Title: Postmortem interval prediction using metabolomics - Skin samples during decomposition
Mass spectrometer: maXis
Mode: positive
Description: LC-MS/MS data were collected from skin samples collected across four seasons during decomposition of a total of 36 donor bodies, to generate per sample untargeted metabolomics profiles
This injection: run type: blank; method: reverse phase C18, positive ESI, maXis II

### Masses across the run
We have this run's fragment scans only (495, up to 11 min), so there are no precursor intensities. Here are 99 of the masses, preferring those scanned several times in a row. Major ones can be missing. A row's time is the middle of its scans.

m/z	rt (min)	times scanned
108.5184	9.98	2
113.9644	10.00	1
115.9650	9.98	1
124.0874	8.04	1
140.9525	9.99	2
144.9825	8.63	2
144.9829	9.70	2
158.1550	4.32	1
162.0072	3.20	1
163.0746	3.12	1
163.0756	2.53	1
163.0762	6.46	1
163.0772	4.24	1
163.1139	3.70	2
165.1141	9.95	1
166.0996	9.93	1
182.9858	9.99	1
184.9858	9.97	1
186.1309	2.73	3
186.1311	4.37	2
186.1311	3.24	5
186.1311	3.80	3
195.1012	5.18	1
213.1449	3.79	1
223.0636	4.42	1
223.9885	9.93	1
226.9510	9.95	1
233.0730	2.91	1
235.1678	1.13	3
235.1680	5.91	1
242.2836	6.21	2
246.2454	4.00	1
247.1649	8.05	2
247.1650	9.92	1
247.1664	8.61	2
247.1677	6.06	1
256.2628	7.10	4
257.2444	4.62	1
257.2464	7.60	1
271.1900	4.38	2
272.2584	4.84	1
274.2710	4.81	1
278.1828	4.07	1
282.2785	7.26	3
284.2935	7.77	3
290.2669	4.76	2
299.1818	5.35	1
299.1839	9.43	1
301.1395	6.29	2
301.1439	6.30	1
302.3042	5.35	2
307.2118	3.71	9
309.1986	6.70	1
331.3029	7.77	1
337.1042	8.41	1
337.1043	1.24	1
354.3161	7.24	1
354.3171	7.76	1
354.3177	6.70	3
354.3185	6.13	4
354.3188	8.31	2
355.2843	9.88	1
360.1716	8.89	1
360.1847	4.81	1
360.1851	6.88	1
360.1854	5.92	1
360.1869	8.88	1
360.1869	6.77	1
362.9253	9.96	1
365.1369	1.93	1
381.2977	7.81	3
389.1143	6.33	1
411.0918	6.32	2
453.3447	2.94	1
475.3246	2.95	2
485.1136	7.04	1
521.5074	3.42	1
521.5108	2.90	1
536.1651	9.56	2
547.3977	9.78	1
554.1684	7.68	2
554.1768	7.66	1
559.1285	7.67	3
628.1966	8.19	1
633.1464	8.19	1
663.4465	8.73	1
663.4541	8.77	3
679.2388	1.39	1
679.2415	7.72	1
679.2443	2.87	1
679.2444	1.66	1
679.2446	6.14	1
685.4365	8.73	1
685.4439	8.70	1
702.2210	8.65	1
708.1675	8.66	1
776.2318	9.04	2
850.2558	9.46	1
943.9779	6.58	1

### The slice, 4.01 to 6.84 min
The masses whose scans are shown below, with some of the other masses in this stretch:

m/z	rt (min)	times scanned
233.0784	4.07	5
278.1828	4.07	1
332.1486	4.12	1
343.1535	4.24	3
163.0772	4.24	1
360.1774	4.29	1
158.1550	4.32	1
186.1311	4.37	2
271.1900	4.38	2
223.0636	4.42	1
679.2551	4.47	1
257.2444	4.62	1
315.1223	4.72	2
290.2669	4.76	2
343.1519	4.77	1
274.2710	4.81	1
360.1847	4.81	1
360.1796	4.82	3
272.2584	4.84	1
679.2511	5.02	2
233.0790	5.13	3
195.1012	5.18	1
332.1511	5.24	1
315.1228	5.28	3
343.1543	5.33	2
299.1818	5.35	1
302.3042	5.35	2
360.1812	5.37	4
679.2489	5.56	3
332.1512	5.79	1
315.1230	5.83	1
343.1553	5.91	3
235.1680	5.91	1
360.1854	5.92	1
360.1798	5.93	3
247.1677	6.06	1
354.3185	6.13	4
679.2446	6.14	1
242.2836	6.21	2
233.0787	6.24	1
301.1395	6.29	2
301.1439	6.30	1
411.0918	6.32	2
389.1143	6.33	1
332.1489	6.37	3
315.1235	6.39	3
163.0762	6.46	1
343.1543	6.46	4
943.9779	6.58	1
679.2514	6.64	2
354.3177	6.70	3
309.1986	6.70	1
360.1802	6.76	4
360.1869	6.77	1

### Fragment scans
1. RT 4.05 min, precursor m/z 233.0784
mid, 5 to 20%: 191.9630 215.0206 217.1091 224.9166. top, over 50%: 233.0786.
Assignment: Ion formula probably C11H14NaO4+. This ion alone may not settle the call.

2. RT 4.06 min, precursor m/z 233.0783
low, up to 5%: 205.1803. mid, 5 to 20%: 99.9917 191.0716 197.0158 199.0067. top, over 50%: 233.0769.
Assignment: Ion C11H14NaO4+, likely [M+Na]+ of C11H14O4; structure open. This ion alone may not settle the call.
Peak assignments: 233.0769 precursor; 191.0716 C11H11O3+

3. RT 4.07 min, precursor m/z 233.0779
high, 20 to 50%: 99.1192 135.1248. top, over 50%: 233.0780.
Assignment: Ion formula probably C11H14NaO4+. This ion alone may not settle the call.

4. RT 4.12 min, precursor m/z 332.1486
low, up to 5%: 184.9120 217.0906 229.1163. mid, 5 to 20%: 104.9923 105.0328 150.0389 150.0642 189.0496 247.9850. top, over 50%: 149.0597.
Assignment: Composition C18H22NO5+; not identified further. This scan alone may not settle the call.
Peak assignments: 150.0389 C4H8NO5+ loss of C14H14; 149.0597 C9H9O2+ loss of C9H13NO3; 105.0328 C7H5O+

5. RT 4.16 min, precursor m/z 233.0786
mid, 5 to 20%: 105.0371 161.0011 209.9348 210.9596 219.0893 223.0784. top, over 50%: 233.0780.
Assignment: Ion formula probably C11H14NaO4+. This ion alone may not settle the call.

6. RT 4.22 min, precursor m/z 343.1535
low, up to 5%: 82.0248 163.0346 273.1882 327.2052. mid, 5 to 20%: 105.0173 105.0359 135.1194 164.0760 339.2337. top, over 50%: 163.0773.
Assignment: Composition C20H23O5+; not identified further. This scan alone may not settle the call. Much of the strong signal is not assigned to this ion.

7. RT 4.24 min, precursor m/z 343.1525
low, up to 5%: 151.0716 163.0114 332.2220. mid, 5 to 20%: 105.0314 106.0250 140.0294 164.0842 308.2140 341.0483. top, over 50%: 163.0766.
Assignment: [M+H]+ of C20H22O5; best candidate, uncertain: Di(propylene glycol) dibenzoate, CC(COCC(C)OC(=O)c1ccccc1)OC(=O)c1ccccc1. This scan alone may not settle the call.
Chance of each structure for C20H22O5 [M+H]+: Di(propylene glycol) dibenzoate, CC(COCC(C)OC(=O)c1ccccc1)OC(=O)c1ccccc1, p=0.59; 2-(2-benzoyloxypropoxy)propyl benzoate, CC(COC(=O)c1ccccc1)OCC(C)OC(=O)c1ccccc1, p=0.06; 3-(3-benzoyloxypropoxy)propyl benzoate, O=C(OCCCOCCCOC(=O)c1ccccc1)c1ccccc1, p=0.06; other, p=0.29
Peak assignments: 163.0766 C10H11O2+ loss of C10H12O3

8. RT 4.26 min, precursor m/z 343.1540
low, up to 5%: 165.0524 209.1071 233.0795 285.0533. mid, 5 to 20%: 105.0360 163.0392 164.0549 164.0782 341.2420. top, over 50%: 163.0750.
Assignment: [M+H]+ of C20H22O5; best candidate, uncertain: Di(propylene glycol) dibenzoate, CC(COCC(C)OC(=O)c1ccccc1)OC(=O)c1ccccc1. This scan alone may not settle the call.
Chance of each structure for C20H22O5 [M+H]+: Di(propylene glycol) dibenzoate, CC(COCC(C)OC(=O)c1ccccc1)OC(=O)c1ccccc1, p=0.56; 2-(2-benzoyloxypropoxy)propyl benzoate, CC(COC(=O)c1ccccc1)OCC(C)OC(=O)c1ccccc1, p=0.07; 3-(3-benzoyloxypropoxy)propyl benzoate, O=C(OCCCOCCCOC(=O)c1ccccc1)c1ccccc1, p=0.05; other, p=0.32
Peak assignments: 163.0750 C10H11O2+ loss of C10H12O3; 163.0392 C9H7O3+ loss of C11H16O2

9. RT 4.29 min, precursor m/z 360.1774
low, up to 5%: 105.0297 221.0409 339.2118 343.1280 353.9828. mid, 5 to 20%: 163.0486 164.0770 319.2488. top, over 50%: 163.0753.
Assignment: Likely Di(propylene glycol) dibenzoate, CC(COCC(C)OC(=O)c1ccccc1)OC(=O)c1ccccc1 or a close isomer (C20H22O5, [M+NH4]+). Class: Benzene and substituted derivatives.
Chance of each structure for C20H22O5 [M+NH4]+: Di(propylene glycol) dibenzoate, CC(COCC(C)OC(=O)c1ccccc1)OC(=O)c1ccccc1, p=0.49; 2-(2-benzoyloxypropoxy)propyl benzoate, CC(COC(=O)c1ccccc1)OCC(C)OC(=O)c1ccccc1, p=0.19; 2-(1-benzoyloxypropan-2-yloxy)propyl benzoate, CC(COC(=O)c1ccccc1)OC(C)COC(=O)c1ccccc1, p=0.09; 3-(3-benzoyloxypropoxy)propyl benzoate, O=C(OCCCOCCCOC(=O)c1ccccc1)c1ccccc1, p=0.06; other, p=0.17
Peak assignments: 163.0753 C10H11O2+ loss of C10H15NO3

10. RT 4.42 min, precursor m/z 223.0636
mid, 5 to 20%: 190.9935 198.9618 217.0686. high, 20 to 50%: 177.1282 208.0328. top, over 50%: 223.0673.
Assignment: Likely siloxane background ion. This scan alone may not settle the call.

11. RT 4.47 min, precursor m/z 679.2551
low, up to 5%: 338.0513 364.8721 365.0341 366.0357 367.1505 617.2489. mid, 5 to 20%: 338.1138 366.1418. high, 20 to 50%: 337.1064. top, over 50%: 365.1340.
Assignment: Tentative formulas, best first: C33H43O15+, score 0.34. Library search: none.

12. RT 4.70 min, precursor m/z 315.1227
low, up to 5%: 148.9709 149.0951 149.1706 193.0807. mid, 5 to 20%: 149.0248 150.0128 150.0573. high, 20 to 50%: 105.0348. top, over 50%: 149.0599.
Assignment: Likely Diethylene glycol dibenzoate, O=C(OCCOCCOC(=O)c1ccccc1)c1ccccc1 or a close isomer (C18H18O5, [M+H]+).
Chance of each structure for C18H18O5 [M+H]+: Diethylene glycol dibenzoate, O=C(OCCOCCOC(=O)c1ccccc1)c1ccccc1, p=0.46; other, p=0.54
Peak assignments: 149.0951 C10H13O+ loss of C8H6O4; 149.0599 C9H9O2+ loss of C9H10O3; 149.0248 C8H5O3+ loss of C10H14O2; 105.0348 C7H5O+

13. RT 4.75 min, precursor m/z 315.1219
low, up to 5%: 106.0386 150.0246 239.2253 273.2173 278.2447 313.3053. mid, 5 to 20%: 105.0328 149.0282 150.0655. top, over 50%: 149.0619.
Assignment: Composition C18H19O5+; not identified further. This scan alone may not settle the call. Much of the strong signal is not assigned to this ion.

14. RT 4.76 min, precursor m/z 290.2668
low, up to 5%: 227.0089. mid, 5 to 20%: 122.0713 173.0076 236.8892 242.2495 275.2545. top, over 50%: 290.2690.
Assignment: Ion formula probably C16H36NO3+. This ion alone may not settle the call.

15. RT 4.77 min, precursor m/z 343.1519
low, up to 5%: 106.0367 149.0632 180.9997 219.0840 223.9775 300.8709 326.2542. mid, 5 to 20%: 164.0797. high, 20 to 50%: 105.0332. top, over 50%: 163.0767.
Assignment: [M+H]+ of C20H22O5, probably Di(propylene glycol) dibenzoate, CC(COCC(C)OC(=O)c1ccccc1)OC(=O)c1ccccc1. This scan alone may not settle the call.
Chance of each structure for C20H22O5 [M+H]+: Di(propylene glycol) dibenzoate, CC(COCC(C)OC(=O)c1ccccc1)OC(=O)c1ccccc1, p=0.72; 2-(2-benzoyloxypropoxy)propyl benzoate, CC(COC(=O)c1ccccc1)OCC(C)OC(=O)c1ccccc1, p=0.06; 3-(3-benzoyloxypropoxy)propyl benzoate, O=C(OCCCOCCCOC(=O)c1ccccc1)c1ccccc1, p=0.06; other, p=0.16
Peak assignments: 163.0767 C10H11O2+ (piece *CC(C)OC(=O)c1ccccc1); 105.0332 C7H5O+ benzoyl

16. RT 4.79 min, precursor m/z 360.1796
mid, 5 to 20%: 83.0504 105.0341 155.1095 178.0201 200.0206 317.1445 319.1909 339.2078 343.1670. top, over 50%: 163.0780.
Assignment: Ion formula probably C20H26NO5+. This scan alone may not settle the call. Much of the strong signal is not assigned to this ion.

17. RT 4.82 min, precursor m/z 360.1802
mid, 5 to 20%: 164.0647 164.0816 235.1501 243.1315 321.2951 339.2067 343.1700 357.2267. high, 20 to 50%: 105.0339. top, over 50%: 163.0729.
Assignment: Ion formula probably C20H26NO5+. This scan alone may not settle the call. Much of the strong signal is not assigned to this ion.

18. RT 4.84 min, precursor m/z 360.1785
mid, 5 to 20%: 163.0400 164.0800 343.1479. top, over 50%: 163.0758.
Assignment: Ion formula probably C20H26NO5+.
Chance of each structure for C20H22O5 [M+NH4]+: Di(propylene glycol) dibenzoate, CC(COCC(C)OC(=O)c1ccccc1)OC(=O)c1ccccc1, p=0.18; 3-(3-benzoyloxypropoxy)propyl benzoate, O=C(OCCCOCCCOC(=O)c1ccccc1)c1ccccc1, p=0.05; 2-(2-benzoyloxypropoxy)propyl benzoate, CC(COC(=O)c1ccccc1)OCC(C)OC(=O)c1ccccc1, p=0.04; 2-(1-benzoyloxypropan-2-yloxy)propyl benzoate, CC(COC(=O)c1ccccc1)OC(C)COC(=O)c1ccccc1, p=0.03; other, p=0.70
Peak assignments: 163.0758 C10H11O2+ loss of C10H15NO3; 163.0400 C9H7O3+ loss of C11H19NO2

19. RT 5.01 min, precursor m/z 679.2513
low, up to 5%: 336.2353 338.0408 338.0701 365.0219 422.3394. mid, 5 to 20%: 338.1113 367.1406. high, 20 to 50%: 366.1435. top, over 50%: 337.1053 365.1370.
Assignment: Tentative formulas, best first: C40H39O10+, score 0.33. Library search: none.

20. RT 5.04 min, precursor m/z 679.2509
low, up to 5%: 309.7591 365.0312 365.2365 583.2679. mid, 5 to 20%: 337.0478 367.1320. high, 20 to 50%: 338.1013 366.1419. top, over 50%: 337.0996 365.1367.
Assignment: Tentative formulas, best first: C40H39O10+, score 0.18. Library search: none.

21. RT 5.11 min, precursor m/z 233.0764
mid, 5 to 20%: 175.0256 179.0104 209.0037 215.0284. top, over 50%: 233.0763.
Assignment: Ion formula probably C11H14NaO4+. This ion alone may not settle the call.

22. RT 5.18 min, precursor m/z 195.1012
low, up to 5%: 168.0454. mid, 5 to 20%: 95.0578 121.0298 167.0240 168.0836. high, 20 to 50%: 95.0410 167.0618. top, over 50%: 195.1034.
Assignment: Composition C11H15O3+; not identified further. This scan alone may not settle the call.

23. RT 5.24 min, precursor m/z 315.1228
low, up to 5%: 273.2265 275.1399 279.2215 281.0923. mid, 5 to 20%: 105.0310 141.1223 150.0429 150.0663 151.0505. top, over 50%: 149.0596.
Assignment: Ion C18H19O5+, likely [M+H]+ of C18H18O5; structure open. This scan alone may not settle the call.
Chance of each structure for C18H18O5 [M+H]+: Diethylene glycol dibenzoate, O=C(OCCOCCOC(=O)c1ccccc1)c1ccccc1, p=0.23; other, p=0.77
Peak assignments: 149.0596 C9H9O2+ loss of C9H10O3

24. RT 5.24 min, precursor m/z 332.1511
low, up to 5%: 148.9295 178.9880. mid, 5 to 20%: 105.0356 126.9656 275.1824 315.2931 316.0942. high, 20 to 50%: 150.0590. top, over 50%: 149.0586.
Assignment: Composition C18H22NO5+; not identified further. This scan alone may not settle the call.
Peak assignments: 149.0586 C9H9O2+ loss of C9H13NO3

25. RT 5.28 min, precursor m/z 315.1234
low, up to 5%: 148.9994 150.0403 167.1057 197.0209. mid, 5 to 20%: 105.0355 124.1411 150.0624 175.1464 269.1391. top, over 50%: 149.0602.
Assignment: [M+H]+ of C18H18O5, probably Diethylene glycol dibenzoate, O=C(OCCOCCOC(=O)c1ccccc1)c1ccccc1.
Chance of each structure for C18H18O5 [M+H]+: Diethylene glycol dibenzoate, O=C(OCCOCCOC(=O)c1ccccc1)c1ccccc1, p=0.87; other, p=0.13
Peak assignments: 149.0602 C9H9O2+ (piece *CCOC(=O)c1ccccc1)

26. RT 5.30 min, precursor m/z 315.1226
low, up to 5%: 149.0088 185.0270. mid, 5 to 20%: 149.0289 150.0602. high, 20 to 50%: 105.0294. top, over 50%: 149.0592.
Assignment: [M+H]+ of C18H18O5, probably Diethylene glycol dibenzoate, O=C(OCCOCCOC(=O)c1ccccc1)c1ccccc1. This scan alone may not settle the call.
Chance of each structure for C18H18O5 [M+H]+: Diethylene glycol dibenzoate, O=C(OCCOCCOC(=O)c1ccccc1)c1ccccc1, p=0.87; other, p=0.13
Peak assignments: 149.0592 C9H9O2+ (piece *CCOC(=O)c1ccccc1)

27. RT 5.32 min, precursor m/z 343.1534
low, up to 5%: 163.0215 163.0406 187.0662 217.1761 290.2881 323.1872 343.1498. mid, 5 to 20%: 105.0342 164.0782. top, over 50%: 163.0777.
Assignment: Composition C20H23O5+; not identified further. This scan alone may not settle the call. Much of the strong signal is not assigned to this ion.

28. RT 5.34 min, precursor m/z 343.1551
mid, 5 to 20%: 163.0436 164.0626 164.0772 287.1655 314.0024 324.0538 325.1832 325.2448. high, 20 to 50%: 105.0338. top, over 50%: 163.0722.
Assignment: Composition C20H23O5+; not identified further. This scan alone may not settle the call. Much of the strong signal is not assigned to this ion.

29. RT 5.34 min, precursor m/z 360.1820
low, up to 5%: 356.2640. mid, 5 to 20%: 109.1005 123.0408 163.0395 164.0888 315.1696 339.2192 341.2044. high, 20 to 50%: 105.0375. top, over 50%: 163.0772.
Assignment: Ion formula probably C20H26NO5+. This scan alone may not settle the call.
Peak assignments: 163.0772 C10H11O2+ loss of C10H15NO3; 163.0395 C9H7O3+ loss of C11H19NO2; 109.1005 C8H13+

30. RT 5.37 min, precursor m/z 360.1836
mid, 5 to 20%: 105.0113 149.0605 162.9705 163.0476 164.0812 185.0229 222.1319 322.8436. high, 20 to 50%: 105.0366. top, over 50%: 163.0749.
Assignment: Ion formula probably C20H26NO5+. This scan alone may not settle the call.
Peak assignments: 222.1319 C9H20NO5+ loss of C11H6; 163.0749 C10H11O2+ loss of C10H15NO3; 149.0605 C9H9O2+

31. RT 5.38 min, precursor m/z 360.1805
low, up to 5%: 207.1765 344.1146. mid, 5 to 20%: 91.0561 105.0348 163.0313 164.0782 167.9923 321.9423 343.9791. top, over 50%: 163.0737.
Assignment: Ion formula probably C20H26NO5+. This scan alone may not settle the call.
Peak assignments: 207.1765 C14H23O+ loss of C6H3NO4; 163.0737 C10H11O2+ loss of C10H15NO3; 105.0348 C7H5O+

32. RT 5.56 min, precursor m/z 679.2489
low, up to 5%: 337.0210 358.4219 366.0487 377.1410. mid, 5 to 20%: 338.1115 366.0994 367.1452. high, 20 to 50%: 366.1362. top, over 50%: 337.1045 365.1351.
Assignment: Ion C38H40NaO10+, likely [2M+Na]+ of C19H20O5; structure open. This ion alone may not settle the call.
Peak assignments: 337.0210 C14H9O10+

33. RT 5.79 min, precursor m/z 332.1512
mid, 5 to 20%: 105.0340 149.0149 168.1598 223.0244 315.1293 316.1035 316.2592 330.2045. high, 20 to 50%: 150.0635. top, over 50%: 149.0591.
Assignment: Ion formula probably C18H22NO5+.
Chance of each structure for C18H18O5 [M+NH4]+: Diethylene glycol dibenzoate, O=C(OCCOCCOC(=O)c1ccccc1)c1ccccc1, p=0.29; other, p=0.71
Peak assignments: 149.0591 C9H9O2+ loss of C9H13NO3; 105.0340 C7H5O+

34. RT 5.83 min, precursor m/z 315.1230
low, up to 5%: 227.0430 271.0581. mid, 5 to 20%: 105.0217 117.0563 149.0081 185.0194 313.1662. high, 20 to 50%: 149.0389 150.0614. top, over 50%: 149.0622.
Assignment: Ion formula probably C18H19O5+. This scan alone may not settle the call. Much of the strong signal is not assigned to this ion.

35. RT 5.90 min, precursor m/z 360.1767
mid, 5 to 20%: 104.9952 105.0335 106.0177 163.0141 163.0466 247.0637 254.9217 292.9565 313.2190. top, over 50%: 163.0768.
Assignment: [M+NH4]+ of C20H22O5; a weak lead is Di(propylene glycol) dibenzoate, CC(COCC(C)OC(=O)c1ccccc1)OC(=O)c1ccccc1 or something close to it. This scan alone may not settle the call.
Chance of each structure for C20H22O5 [M+NH4]+: Di(propylene glycol) dibenzoate, CC(COCC(C)OC(=O)c1ccccc1)OC(=O)c1ccccc1, p=0.26; 2-(2-benzoyloxypropoxy)propyl benzoate, CC(COC(=O)c1ccccc1)OCC(C)OC(=O)c1ccccc1, p=0.09; 2-(1-benzoyloxypropan-2-yloxy)propyl benzoate, CC(COC(=O)c1ccccc1)OC(C)COC(=O)c1ccccc1, p=0.08; 3-(3-benzoyloxypropoxy)propyl benzoate, O=C(OCCCOCCCOC(=O)c1ccccc1)c1ccccc1, p=0.06; other, p=0.51
Peak assignments: 163.0768 C10H11O2+ loss of C10H15NO3; 105.0335 C7H5O+

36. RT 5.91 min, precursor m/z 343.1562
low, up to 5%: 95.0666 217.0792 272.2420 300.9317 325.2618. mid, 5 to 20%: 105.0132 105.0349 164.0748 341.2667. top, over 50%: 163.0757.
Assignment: [M+H]+ of C20H22O5; best candidate, uncertain: Di(propylene glycol) dibenzoate, CC(COCC(C)OC(=O)c1ccccc1)OC(=O)c1ccccc1. This scan alone may not settle the call.
Chance of each structure for C20H22O5 [M+H]+: Di(propylene glycol) dibenzoate, CC(COCC(C)OC(=O)c1ccccc1)OC(=O)c1ccccc1, p=0.58; 2-(2-benzoyloxypropoxy)propyl benzoate, CC(COC(=O)c1ccccc1)OCC(C)OC(=O)c1ccccc1, p=0.09; other, p=0.33
Peak assignments: 163.0757 C10H11O2+ loss of C10H12O3; 105.0349 C7H5O+

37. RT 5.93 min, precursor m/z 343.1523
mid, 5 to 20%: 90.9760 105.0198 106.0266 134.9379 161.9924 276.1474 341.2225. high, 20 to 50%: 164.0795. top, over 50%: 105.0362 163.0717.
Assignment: Ion formula probably C20H23O5+. Much of the strong signal is not assigned to this ion.

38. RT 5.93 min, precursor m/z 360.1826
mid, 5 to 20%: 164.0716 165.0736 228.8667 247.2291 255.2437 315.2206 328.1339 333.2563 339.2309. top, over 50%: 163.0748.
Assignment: [M+NH4]+ of C20H22O5; a weak lead is Di(propylene glycol) dibenzoate, CC(COCC(C)OC(=O)c1ccccc1)OC(=O)c1ccccc1 or something close to it. This scan alone may not settle the call.
Chance of each structure for C20H22O5 [M+NH4]+: Di(propylene glycol) dibenzoate, CC(COCC(C)OC(=O)c1ccccc1)OC(=O)c1ccccc1, p=0.26; 2-(2-benzoyloxypropoxy)propyl benzoate, CC(COC(=O)c1ccccc1)OCC(C)OC(=O)c1ccccc1, p=0.09; 2-(1-benzoyloxypropan-2-yloxy)propyl benzoate, CC(COC(=O)c1ccccc1)OC(C)COC(=O)c1ccccc1, p=0.08; 3-(3-benzoyloxypropoxy)propyl benzoate, O=C(OCCCOCCCOC(=O)c1ccccc1)c1ccccc1, p=0.06; other, p=0.51
Peak assignments: 164.0716 C9H10NO2+ loss of C11H16O3; 163.0748 C10H11O2+ loss of C10H15NO3

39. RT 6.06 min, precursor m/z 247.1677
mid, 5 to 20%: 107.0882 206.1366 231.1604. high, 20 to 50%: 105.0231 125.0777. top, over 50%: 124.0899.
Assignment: Ion formula probably C16H23O2+. This scan alone may not settle the call.

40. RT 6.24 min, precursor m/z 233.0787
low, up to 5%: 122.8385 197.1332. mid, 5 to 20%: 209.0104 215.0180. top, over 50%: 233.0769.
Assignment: Composition C11H14NaO4+; not identified further. This ion alone may not settle the call.

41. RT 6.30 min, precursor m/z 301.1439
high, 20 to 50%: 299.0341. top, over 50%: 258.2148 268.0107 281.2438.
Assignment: Composition C16H22NaO4+; not identified further. This ion alone may not settle the call.

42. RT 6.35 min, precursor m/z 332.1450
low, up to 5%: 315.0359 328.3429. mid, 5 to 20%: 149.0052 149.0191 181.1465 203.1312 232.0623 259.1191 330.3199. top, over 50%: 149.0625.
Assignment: Ion formula probably C18H22NO5+. This scan alone may not settle the call. Much of the strong signal is not assigned to this ion.

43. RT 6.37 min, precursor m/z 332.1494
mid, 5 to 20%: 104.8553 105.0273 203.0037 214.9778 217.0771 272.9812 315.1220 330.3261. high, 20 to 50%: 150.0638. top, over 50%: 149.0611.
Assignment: Composition C18H22NO5+; not identified further. This scan alone may not settle the call.
Peak assignments: 315.1220 C18H19O5+ loss of NH3; 149.0611 C9H9O2+ loss of C9H13NO3

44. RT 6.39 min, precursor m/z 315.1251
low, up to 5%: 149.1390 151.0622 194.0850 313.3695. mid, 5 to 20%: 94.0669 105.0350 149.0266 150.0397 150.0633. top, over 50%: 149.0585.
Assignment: [M+H]+ of C18H18O5, probably Diethylene glycol dibenzoate, O=C(OCCOCCOC(=O)c1ccccc1)c1ccccc1.
Chance of each structure for C18H18O5 [M+H]+: Diethylene glycol dibenzoate, O=C(OCCOCCOC(=O)c1ccccc1)c1ccccc1, p=0.87; other, p=0.13
Peak assignments: 149.0585 C9H9O2+ (piece *CCOC(=O)c1ccccc1); 105.0350 C7H5O+ benzoyl

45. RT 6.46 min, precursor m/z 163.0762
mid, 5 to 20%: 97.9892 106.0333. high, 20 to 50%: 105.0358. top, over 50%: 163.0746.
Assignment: Composition C10H11O2+; not identified further. This scan alone may not settle the call.

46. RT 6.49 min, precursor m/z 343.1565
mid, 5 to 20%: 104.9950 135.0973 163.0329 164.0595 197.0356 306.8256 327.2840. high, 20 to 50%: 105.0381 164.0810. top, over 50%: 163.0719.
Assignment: Ion formula probably C20H23O5+. This scan alone may not settle the call. Much of the strong signal is not assigned to this ion.

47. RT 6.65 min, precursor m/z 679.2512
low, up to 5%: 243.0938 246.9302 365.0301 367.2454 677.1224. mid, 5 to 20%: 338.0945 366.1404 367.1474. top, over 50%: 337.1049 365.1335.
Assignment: Tentative formulas, best first: C33H44O13P+, score 0.11. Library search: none.

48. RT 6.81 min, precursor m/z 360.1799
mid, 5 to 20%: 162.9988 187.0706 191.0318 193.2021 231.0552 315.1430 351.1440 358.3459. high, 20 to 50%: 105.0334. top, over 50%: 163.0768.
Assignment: [M+NH4]+ of C20H22O5; best candidate, uncertain: Di(propylene glycol) dibenzoate, CC(COCC(C)OC(=O)c1ccccc1)OC(=O)c1ccccc1. This scan alone may not settle the call.
Chance of each structure for C20H22O5 [M+NH4]+: Di(propylene glycol) dibenzoate, CC(COCC(C)OC(=O)c1ccccc1)OC(=O)c1ccccc1, p=0.56; 2-(2-benzoyloxypropoxy)propyl benzoate, CC(COC(=O)c1ccccc1)OCC(C)OC(=O)c1ccccc1, p=0.10; 2-(1-benzoyloxypropan-2-yloxy)propyl benzoate, CC(COC(=O)c1ccccc1)OC(C)COC(=O)c1ccccc1, p=0.05; 3-(3-benzoyloxypropoxy)propyl benzoate, O=C(OCCCOCCCOC(=O)c1ccccc1)c1ccccc1, p=0.04; other, p=0.25
Peak assignments: 163.0768 C10H11O2+ loss of C10H15NO3; 105.0334 C7H5O+

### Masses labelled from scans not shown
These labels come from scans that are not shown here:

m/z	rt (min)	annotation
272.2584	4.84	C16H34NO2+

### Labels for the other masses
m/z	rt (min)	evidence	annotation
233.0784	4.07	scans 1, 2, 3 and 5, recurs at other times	probably C11H14O4 [M+Na]+ (perhaps background, or a peak's tail)
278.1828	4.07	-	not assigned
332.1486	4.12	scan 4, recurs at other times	probably C18H22NO5+ (perhaps background, or a peak's tail)
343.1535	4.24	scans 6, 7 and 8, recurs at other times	tentatively Di(propylene glycol) dibenzoate, C20H22O5 [M+H]+, usually a lab contaminant (perhaps background, or a peak's tail)
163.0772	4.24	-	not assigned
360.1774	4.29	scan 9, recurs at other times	likely Di(propylene glycol) dibenzoate or an isomer, C20H22O5 [M+NH4]+, usually a lab contaminant (perhaps background, or a peak's tail)
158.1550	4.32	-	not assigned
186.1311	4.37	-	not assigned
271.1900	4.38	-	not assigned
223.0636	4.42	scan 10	probably a siloxane background ion
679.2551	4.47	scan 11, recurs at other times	not assigned (perhaps background, or a peak's tail)
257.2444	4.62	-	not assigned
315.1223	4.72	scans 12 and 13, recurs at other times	likely Diethylene glycol dibenzoate or an isomer, C18H18O5 [M+H]+, usually a lab contaminant (perhaps background, or a peak's tail)
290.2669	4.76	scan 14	tentatively C16H36NO3+
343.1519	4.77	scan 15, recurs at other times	likely Di(propylene glycol) dibenzoate, C20H22O5 [M+H]+, usually a lab contaminant (perhaps background, or a peak's tail)
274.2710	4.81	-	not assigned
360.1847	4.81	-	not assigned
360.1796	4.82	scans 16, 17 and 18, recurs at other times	tentatively C20H26NO5+ (the spectrum may be mixed) (perhaps background, or a peak's tail)
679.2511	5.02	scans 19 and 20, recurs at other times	not assigned (perhaps background, or a peak's tail)
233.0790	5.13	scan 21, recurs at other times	tentatively C11H14NaO4+ (perhaps background, or a peak's tail)
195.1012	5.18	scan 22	probably C11H15O3+
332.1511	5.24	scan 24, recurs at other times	probably C18H22NO5+ (perhaps background, or a peak's tail)
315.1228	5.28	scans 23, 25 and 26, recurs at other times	likely Diethylene glycol dibenzoate, C18H18O5 [M+H]+, usually a lab contaminant (perhaps background, or a peak's tail)
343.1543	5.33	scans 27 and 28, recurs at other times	probably C20H23O5+ (the spectrum may be mixed) (perhaps background, or a peak's tail)
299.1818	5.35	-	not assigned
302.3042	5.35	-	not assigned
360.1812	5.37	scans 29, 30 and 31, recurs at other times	tentatively C20H26NO5+ (perhaps background, or a peak's tail)
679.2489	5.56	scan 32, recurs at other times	probably C19H20O5 [2M+Na]+ (perhaps background, or a peak's tail)
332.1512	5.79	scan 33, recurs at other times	tentatively C18H22NO5+ (perhaps background, or a peak's tail)
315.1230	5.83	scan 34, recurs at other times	tentatively C18H19O5+ (the spectrum may be mixed) (perhaps background, or a peak's tail)
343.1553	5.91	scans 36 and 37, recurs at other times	tentatively Di(propylene glycol) dibenzoate, C20H22O5 [M+H]+, usually a lab contaminant (perhaps background, or a peak's tail)
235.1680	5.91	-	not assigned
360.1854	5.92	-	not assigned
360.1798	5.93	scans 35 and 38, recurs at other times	tentatively Di(propylene glycol) dibenzoate or an isomer, C20H22O5 [M+NH4]+, usually a lab contaminant (perhaps background, or a peak's tail)
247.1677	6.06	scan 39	tentatively C16H23O2+
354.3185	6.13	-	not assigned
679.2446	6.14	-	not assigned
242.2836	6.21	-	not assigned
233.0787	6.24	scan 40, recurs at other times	probably C11H14NaO4+ (perhaps background, or a peak's tail)
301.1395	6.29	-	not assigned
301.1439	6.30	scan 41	probably C16H22NaO4+
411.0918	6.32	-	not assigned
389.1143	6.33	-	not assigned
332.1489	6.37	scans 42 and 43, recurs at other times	tentatively C18H22NO5+ (the spectrum may be mixed) (perhaps background, or a peak's tail)
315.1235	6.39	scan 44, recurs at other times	likely Diethylene glycol dibenzoate, C18H18O5 [M+H]+, usually a lab contaminant (perhaps background, or a peak's tail)
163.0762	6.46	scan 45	probably C10H11O2+
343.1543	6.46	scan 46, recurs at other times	tentatively C20H23O5+ (the spectrum may be mixed) (perhaps background, or a peak's tail)
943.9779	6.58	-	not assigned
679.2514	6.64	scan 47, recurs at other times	not assigned (perhaps background, or a peak's tail)
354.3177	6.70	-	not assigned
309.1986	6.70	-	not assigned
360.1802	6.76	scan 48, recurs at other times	tentatively Di(propylene glycol) dibenzoate, C20H22O5 [M+NH4]+, usually a lab contaminant (perhaps background, or a peak's tail)
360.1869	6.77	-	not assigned